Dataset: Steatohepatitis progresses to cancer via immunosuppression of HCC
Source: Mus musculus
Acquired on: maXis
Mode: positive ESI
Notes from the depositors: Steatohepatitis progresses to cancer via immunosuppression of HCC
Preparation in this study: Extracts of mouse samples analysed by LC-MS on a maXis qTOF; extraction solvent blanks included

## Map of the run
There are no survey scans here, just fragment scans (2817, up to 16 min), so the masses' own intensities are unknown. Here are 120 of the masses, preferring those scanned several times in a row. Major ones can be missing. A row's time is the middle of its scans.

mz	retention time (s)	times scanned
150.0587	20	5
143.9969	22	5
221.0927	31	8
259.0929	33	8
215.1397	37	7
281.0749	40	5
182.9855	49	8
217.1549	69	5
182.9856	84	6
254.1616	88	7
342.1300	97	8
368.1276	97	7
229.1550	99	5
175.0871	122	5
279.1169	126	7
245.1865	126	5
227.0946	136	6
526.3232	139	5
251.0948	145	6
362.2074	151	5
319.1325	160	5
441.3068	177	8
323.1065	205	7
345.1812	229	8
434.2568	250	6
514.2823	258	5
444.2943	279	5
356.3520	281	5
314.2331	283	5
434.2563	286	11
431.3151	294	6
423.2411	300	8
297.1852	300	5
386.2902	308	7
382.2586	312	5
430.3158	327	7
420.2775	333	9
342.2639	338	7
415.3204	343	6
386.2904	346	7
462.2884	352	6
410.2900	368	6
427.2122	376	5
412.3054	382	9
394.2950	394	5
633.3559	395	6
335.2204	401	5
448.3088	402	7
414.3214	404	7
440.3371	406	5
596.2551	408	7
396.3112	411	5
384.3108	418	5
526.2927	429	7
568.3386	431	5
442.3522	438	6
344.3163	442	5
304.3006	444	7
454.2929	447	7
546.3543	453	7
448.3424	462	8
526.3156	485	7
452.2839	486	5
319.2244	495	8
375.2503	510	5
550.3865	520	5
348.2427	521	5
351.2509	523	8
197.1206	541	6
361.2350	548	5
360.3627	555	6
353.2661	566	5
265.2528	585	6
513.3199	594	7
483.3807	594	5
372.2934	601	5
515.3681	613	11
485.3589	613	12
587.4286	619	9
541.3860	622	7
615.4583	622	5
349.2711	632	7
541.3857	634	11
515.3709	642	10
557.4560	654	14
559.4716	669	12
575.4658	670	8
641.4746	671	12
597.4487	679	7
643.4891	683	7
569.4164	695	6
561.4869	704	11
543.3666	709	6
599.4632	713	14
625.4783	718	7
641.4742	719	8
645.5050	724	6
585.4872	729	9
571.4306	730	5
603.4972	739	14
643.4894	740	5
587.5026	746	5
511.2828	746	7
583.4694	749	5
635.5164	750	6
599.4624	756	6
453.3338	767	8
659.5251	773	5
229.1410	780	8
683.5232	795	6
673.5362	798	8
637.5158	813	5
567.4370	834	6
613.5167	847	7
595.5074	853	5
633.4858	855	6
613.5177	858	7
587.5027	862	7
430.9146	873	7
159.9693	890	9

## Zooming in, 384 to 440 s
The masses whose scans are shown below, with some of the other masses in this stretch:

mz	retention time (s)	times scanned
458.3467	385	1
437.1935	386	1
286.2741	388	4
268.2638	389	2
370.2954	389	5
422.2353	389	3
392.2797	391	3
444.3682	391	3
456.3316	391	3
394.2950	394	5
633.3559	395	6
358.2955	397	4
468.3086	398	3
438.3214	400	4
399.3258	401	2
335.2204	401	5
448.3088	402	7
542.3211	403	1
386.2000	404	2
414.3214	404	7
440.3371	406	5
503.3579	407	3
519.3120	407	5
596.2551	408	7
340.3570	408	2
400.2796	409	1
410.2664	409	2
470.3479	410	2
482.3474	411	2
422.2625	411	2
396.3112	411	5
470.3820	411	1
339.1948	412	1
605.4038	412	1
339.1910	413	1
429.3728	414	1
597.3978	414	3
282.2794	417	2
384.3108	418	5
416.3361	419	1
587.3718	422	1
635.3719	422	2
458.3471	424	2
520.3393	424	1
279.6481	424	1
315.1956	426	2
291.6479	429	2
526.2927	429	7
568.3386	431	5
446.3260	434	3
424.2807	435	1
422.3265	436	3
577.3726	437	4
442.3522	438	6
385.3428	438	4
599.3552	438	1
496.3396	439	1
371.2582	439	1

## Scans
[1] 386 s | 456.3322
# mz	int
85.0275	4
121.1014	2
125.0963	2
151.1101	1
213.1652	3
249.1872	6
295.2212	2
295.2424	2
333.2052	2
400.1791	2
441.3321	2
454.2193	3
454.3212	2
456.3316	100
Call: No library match. No formula scored well. Small ions: 125.0963 C8H13O+, 121.1014 C9H13+, 85.0275 C4H5O2+.

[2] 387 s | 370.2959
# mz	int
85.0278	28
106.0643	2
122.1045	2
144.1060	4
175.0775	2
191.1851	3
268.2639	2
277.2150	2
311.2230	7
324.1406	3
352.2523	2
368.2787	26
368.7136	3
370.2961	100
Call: Ion formula C21H40NO4+; adduct and structure open.

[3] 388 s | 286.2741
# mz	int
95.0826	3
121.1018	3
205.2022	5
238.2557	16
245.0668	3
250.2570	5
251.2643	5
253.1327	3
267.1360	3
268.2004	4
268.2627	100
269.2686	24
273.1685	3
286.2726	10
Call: Likely formula C17H35NO2 ([M+H]+, ion C17H36NO2+). This scan alone may not settle the call. Estimated probability 0.77.
Assigned peaks: 286.2726 = C17H36NO2+ (precursor) | 268.2627 = C17H34NO+ (H2O lost)

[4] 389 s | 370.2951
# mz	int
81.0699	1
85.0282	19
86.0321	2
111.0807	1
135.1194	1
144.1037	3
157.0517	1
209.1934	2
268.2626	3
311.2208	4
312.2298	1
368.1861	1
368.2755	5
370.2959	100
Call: A weak lead: CAR 14:1, C21H40NO4, [M]+. Estimated probability 0.56.
Assigned peaks: 370.2959 = C21H40NO4+ (precursor) | 311.2208 = C18H31O4+ (C3H9N lost) | 268.2626 = C17H34NO+ | 111.0807 = C7H11O+ | 85.0282 = C4H5O2+

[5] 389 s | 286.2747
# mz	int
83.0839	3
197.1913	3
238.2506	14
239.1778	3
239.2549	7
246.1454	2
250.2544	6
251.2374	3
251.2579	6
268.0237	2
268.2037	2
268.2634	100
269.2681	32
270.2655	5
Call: Likely formula C17H35NO2 ([M+H]+, ion C17H36NO2+). This scan alone may not settle the call. Estimated probability 0.78.
Assigned peaks: 268.2634 = C17H34NO+ (H2O lost)

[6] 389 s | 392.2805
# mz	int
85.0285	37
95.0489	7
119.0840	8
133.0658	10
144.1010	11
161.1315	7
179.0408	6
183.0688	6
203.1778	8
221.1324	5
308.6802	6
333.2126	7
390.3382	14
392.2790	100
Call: Ion formula probably C23H38NO4+.

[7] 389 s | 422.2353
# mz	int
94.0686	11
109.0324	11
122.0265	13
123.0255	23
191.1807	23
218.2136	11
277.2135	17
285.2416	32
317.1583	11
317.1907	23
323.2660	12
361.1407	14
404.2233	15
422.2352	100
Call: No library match. No formula scored well. Precursor loses H2O to 404.2233.

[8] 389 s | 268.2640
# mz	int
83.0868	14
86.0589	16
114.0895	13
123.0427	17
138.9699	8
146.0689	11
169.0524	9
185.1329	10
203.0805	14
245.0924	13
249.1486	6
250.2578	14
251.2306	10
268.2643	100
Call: Ion formula probably C17H34NO+. This scan alone may not settle the call.

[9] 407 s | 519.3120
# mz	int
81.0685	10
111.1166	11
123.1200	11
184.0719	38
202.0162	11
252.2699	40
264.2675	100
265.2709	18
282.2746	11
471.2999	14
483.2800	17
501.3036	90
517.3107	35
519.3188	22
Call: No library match. No formula scored well. Precursor loses H2O to 501.3036. Small ions: 111.1166 C8H15+.

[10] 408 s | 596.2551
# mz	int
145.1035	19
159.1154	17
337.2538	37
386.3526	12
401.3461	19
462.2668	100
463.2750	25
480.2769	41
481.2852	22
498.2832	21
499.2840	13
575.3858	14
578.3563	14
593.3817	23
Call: Likely formula C26H45NO10S2 ([M+H]+, ion C26H46NO10S2+). Estimated probability 0.75. Class: Steroids and steroid derivatives.
Ranked candidates for C26H45NO10S2 [M+H]+: 3-Sulfocholyltaurine, CC(CCC(=O)NCCS(=O)(=O)O)C1CCC2C3C(O)CC4CC(OS(=O)(=O)O)CCC4(C)C3CC(O)C12C (20%) | CC(CCC(=O)NCCS(=O)(=O)O)C1CCC2C3C(OS(=O)(=O)O)CC4CC(O)CCC4(C)C3CC(O)C12C (6%) | CC(CCC(=O)NCCS(=O)(=O)O)C1CCC2C3C(OS(=O)(=O)O)C(O)C4CC(O)CCC4(C)C3CCC12C (3%) | something else (71%)
Assigned peaks: 481.2852 = C23H45O8S+ | 463.2750 = C23H43O7S+ | 337.2538 = C24H33O+

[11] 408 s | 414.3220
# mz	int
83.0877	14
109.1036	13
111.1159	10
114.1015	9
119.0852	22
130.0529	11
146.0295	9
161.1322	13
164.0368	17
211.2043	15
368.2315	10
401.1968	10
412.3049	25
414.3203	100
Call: Ion formula probably C23H44NO5+.

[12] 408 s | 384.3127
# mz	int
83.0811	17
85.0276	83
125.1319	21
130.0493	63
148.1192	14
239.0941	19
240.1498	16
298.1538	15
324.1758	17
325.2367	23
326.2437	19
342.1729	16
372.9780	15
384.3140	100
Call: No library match. No formula scored well. Small ions: 130.0493 C5H8NO3+, 125.1319 C9H17+, 85.0276 C4H5O2+.

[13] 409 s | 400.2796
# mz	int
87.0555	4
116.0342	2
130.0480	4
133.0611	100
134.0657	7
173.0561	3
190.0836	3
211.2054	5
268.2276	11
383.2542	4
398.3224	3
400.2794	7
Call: [M+H]+ of C20H37N3O5; probably CCCCCCCCCCCCCC(=O)NCC(=O)NC(CC(N)=O)C(=O)O or a near isomer. Estimated probability 0.71. Class: Carboxylic acids and derivatives.
Assigned peaks: 400.2794 = C20H38N3O5+ (precursor) | 383.2542 = C20H35N2O5+ (NH3 lost) | 268.2276 = C16H30NO2+ | 211.2054 = C14H27O+ | 133.0611 = C4H9N2O3+ | 87.0555 = C3H7N2O+

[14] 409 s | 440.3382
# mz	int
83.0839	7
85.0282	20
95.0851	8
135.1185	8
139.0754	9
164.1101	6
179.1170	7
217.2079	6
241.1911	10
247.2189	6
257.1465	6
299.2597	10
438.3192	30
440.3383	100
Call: Ion formula probably C25H46NO5+.

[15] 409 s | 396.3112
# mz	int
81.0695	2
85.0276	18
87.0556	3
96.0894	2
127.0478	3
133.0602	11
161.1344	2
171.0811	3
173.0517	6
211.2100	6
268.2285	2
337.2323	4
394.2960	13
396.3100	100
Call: Ion formula probably C23H42NO4+.

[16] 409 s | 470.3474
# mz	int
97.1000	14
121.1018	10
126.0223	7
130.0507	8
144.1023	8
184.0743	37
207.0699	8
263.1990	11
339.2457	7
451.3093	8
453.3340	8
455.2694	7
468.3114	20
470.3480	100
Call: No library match. No formula scored well. Small ions: 144.1023 C7H14NO2+, 130.0507 C5H8NO3+, 121.1018 C9H13+.

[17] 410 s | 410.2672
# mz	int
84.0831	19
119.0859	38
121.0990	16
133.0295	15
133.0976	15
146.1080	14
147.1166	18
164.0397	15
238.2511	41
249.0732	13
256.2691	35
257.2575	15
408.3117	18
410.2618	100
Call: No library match. No formula scored well. Small ions: 147.1166 C11H15+, 119.0859 C9H11+.

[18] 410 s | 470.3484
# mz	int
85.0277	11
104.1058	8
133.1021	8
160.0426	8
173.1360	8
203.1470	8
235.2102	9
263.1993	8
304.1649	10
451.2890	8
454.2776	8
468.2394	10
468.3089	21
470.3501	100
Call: Ion formula probably C26H48NO6+.

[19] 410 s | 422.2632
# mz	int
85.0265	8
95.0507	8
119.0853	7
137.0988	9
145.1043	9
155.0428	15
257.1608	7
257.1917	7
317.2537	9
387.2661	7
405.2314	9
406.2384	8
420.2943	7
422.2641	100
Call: Elutes with scan 13, and the two masses fit one molecule, C20H37N3O5, as [M+H]+ there and [M+Na]+ here. So this ion is probably C20H37N3NaO5+.

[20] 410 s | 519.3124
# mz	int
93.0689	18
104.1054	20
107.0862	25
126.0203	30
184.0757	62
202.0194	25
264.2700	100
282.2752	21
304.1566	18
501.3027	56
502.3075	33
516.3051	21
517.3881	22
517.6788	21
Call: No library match. No formula scored well. Precursor loses H2O to 501.3027. Small ions: 107.0862 C8H11+, 93.0689 C7H9+.

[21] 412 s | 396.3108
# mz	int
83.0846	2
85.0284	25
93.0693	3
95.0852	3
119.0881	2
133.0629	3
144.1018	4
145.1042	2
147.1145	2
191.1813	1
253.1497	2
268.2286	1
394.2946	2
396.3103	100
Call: Ion formula C23H42NO4+; adduct and structure open. Estimated probability 0.94. Class: Fatty Acyls.
Assigned peaks: 396.3103 = C23H42NO4+ (precursor) | 268.2286 = C16H30NO2+ | 144.1018 = C7H14NO2+ | 95.0852 = C7H11+ | 93.0693 = C7H9+ | 85.0284 = C4H5O2+ | 83.0846 = C6H11+

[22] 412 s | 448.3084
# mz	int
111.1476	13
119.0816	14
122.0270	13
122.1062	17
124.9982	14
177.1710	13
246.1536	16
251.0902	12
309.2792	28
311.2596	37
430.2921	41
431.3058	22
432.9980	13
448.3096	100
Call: Ion formula probably C23H46NO5S+. This scan alone may not settle the call.

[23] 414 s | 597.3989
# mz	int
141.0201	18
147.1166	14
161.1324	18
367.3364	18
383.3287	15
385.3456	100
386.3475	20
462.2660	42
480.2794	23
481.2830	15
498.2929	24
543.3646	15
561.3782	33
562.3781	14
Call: Likely formula C33H56O9 ([M+H]+, ion C33H57O9+). Estimated probability 0.71. Class: Steroids and steroid derivatives.
Assigned peaks: 561.3782 = C33H53O7+ (2 H2O lost) | 385.3456 = C27H45O+ | 383.3287 = C27H43O+ | 367.3364 = C27H43+ | 161.1324 = C12H17+ | 147.1166 = C11H15+

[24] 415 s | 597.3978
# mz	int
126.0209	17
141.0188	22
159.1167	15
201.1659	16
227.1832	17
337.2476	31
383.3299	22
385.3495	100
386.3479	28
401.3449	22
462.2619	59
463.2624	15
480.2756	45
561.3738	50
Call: Ion formula probably C33H57O9+. This scan alone may not settle the call.

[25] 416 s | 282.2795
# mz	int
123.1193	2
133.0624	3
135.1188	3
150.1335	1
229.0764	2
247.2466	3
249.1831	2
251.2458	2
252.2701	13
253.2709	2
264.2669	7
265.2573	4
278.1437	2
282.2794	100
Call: Ion formula C18H36NO+; adduct and structure open.

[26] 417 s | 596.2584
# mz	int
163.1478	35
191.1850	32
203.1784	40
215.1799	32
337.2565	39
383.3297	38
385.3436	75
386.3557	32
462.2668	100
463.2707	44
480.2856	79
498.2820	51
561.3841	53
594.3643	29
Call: Ion formula probably C26H46NO10S2+. This scan alone may not settle the call.

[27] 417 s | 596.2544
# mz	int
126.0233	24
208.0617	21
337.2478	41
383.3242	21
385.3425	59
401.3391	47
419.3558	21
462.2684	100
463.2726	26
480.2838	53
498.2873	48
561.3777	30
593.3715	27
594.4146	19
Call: Ion formula probably C26H46NO10S2+.

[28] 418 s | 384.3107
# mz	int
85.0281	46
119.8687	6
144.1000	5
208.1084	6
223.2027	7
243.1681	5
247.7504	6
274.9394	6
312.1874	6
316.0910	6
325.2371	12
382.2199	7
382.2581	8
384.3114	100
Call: Ion formula probably C22H42NO4+.

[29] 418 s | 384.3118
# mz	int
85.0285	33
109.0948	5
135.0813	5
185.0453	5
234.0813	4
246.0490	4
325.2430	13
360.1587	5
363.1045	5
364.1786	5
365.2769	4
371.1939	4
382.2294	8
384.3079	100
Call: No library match. No formula scored well. Small ions: 135.0813 C9H11O+, 85.0285 C4H5O2+.

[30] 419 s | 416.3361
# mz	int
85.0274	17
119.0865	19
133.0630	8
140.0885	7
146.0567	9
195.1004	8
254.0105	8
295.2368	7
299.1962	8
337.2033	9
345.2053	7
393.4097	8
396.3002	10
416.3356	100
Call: acylcarnitine; CAR 16:0;O; C23H45NO5; [M+H]+.
Assigned peaks: 416.3356 = C23H46NO5+ (precursor) | 119.0865 = C9H11+

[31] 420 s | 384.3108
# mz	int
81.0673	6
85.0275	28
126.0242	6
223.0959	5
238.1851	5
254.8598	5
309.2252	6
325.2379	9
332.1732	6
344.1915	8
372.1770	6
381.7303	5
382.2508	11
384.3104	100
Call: Ion formula probably C22H42NO4+.

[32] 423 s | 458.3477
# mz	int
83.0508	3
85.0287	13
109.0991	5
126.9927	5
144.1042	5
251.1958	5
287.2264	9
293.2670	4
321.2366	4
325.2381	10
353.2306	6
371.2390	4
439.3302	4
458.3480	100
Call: A weak lead: CAR 18:1;O2, C25H47NO6, [M+H]+.

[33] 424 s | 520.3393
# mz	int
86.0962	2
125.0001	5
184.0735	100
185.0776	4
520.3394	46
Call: Probably LPC 18:2, C26H50NO7P, as [M+H]+. Estimated probability 0.84.
Assigned peaks: 520.3394 = C26H51NO7P+ (precursor) | 184.0735 = C5H15NO4P+ | 125.0001 = C2H6O4P+

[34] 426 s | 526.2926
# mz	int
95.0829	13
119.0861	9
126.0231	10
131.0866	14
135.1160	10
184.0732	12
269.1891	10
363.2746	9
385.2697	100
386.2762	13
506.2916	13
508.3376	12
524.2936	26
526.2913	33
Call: Ion formula C27H45NO7P+; adduct and structure open.

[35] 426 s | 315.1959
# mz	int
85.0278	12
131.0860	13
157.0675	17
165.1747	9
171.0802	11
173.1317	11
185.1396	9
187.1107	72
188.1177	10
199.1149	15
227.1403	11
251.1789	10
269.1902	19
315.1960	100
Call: Tentatively CC(C)c1ccc2c(c1)C(=O)CC1C(C)(C(=O)O)CCCC21C or a related isomer (C20H26O3, [M+H]+). Estimated probability 0.58.
Ranked candidates for C20H26O3 [M+H]+: CC(C)c1ccc2c(c1)C(=O)CC1C(C)(C(=O)O)CCCC21C (33%) | CC(C)c1ccc2c(c1)C(=O)CC1C(C)(OC=O)CCCC21C (10%) | CC(C)c1ccc2c(c1)C(=O)CC1C(C)(C)CCCC21C(=O)O (4%) | something else (53%)
Assigned peaks: 315.1960 = C20H27O3+ (precursor) | 269.1902 = C19H25O+ (CH2O2 lost) | 251.1789 = C19H23+ (CH2O2 + H2O lost) | 187.1107 = C13H15O+ | 173.1317 = C13H17+ | 171.0802 = C12H11O+ | 131.0860 = C10H11+ | 85.0278 = C4H5O2+

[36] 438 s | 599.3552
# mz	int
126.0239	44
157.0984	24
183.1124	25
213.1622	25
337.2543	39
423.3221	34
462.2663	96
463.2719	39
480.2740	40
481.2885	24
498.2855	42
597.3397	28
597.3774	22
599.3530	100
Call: Ion formula probably C33H52NaO8+. Another ion of the same compound would help confirm this.

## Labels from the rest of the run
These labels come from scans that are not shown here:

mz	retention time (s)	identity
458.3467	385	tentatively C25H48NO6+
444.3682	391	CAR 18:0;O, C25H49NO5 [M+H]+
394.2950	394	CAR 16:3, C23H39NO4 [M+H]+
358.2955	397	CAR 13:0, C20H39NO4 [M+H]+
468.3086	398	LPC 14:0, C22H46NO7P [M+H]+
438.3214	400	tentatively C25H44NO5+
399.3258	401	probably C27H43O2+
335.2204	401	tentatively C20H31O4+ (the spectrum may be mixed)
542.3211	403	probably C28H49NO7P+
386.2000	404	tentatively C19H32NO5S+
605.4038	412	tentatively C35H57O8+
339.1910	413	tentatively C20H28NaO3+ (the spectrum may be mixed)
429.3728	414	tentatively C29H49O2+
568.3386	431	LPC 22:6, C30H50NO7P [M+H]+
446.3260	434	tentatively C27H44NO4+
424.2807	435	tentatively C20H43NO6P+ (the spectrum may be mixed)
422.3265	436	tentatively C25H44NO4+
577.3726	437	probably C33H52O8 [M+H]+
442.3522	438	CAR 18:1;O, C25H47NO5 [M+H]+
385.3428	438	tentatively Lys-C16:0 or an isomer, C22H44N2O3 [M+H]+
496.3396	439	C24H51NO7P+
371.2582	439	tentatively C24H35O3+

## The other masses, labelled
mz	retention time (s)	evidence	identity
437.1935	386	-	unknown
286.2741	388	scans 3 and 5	probably C17H35NO2 [M+H]+
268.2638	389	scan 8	tentatively C17H34NO+
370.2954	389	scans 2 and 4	tentatively CAR 14:1, C21H40NO4 [M]+
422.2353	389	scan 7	unknown
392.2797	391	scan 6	tentatively C23H38NO4+
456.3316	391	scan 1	unknown
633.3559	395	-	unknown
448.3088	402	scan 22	tentatively C23H46NO5S+
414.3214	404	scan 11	tentatively C23H44NO5+
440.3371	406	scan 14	tentatively C25H46NO5+
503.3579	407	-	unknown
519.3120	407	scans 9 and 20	unknown
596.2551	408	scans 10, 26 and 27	probably C26H45NO10S2 [M+H]+
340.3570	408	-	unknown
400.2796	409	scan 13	likely CCCCCCCCCCCCCC(=O)NCC(=O)NC(CC(N)=O)C(=O)O or an isomer, C20H37N3O5 [M+H]+
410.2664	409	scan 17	unknown
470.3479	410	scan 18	tentatively C26H48NO6+
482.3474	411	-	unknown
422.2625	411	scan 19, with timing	probably [M+Na]+ of the molecule that gives 400.2796 (likely CCCCCCCCCCCCCC(=O)NCC(=O)NC(CC(N)=O)C(=O)O or an isomer)
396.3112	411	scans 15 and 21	tentatively C23H42NO4+
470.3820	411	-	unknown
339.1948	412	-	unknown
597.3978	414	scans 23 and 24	probably C33H56O9 [M+H]+
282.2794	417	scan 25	probably C18H36NO+
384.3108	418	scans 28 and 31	tentatively C22H42NO4+
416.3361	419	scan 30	CAR 16:0;O, C23H45NO5 [M+H]+
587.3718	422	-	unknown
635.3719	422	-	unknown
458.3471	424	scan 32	tentatively CAR 18:1;O2, C25H47NO6 [M+H]+
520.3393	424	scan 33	likely LPC 18:2, C26H50NO7P [M+H]+
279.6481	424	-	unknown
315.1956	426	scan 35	tentatively CC(C)c1ccc2c(c1)C(=O)CC1C(C)(C(=O)O)CCCC21C or an isomer, C20H26O3 [M+H]+
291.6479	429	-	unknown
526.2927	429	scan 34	probably C27H45NO7P+
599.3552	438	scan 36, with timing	probably [M+Na]+ of the molecule that gives 577.3726 (C33H52O8)

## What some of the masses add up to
- At 409 s, 2 masses probably come from one molecule, likely CCCCCCCCCCCCCC(=O)NCC(=O)NC(CC(N)=O)C(=O)O or an isomer (C20H37N3O5): 400.2796 [M+H]+ and 422.2625 [M+Na]+.
- At 437 s, 2 masses probably come from one molecule, C33H52O8: 577.3726 [M+H]+ and 599.3552 [M+Na]+.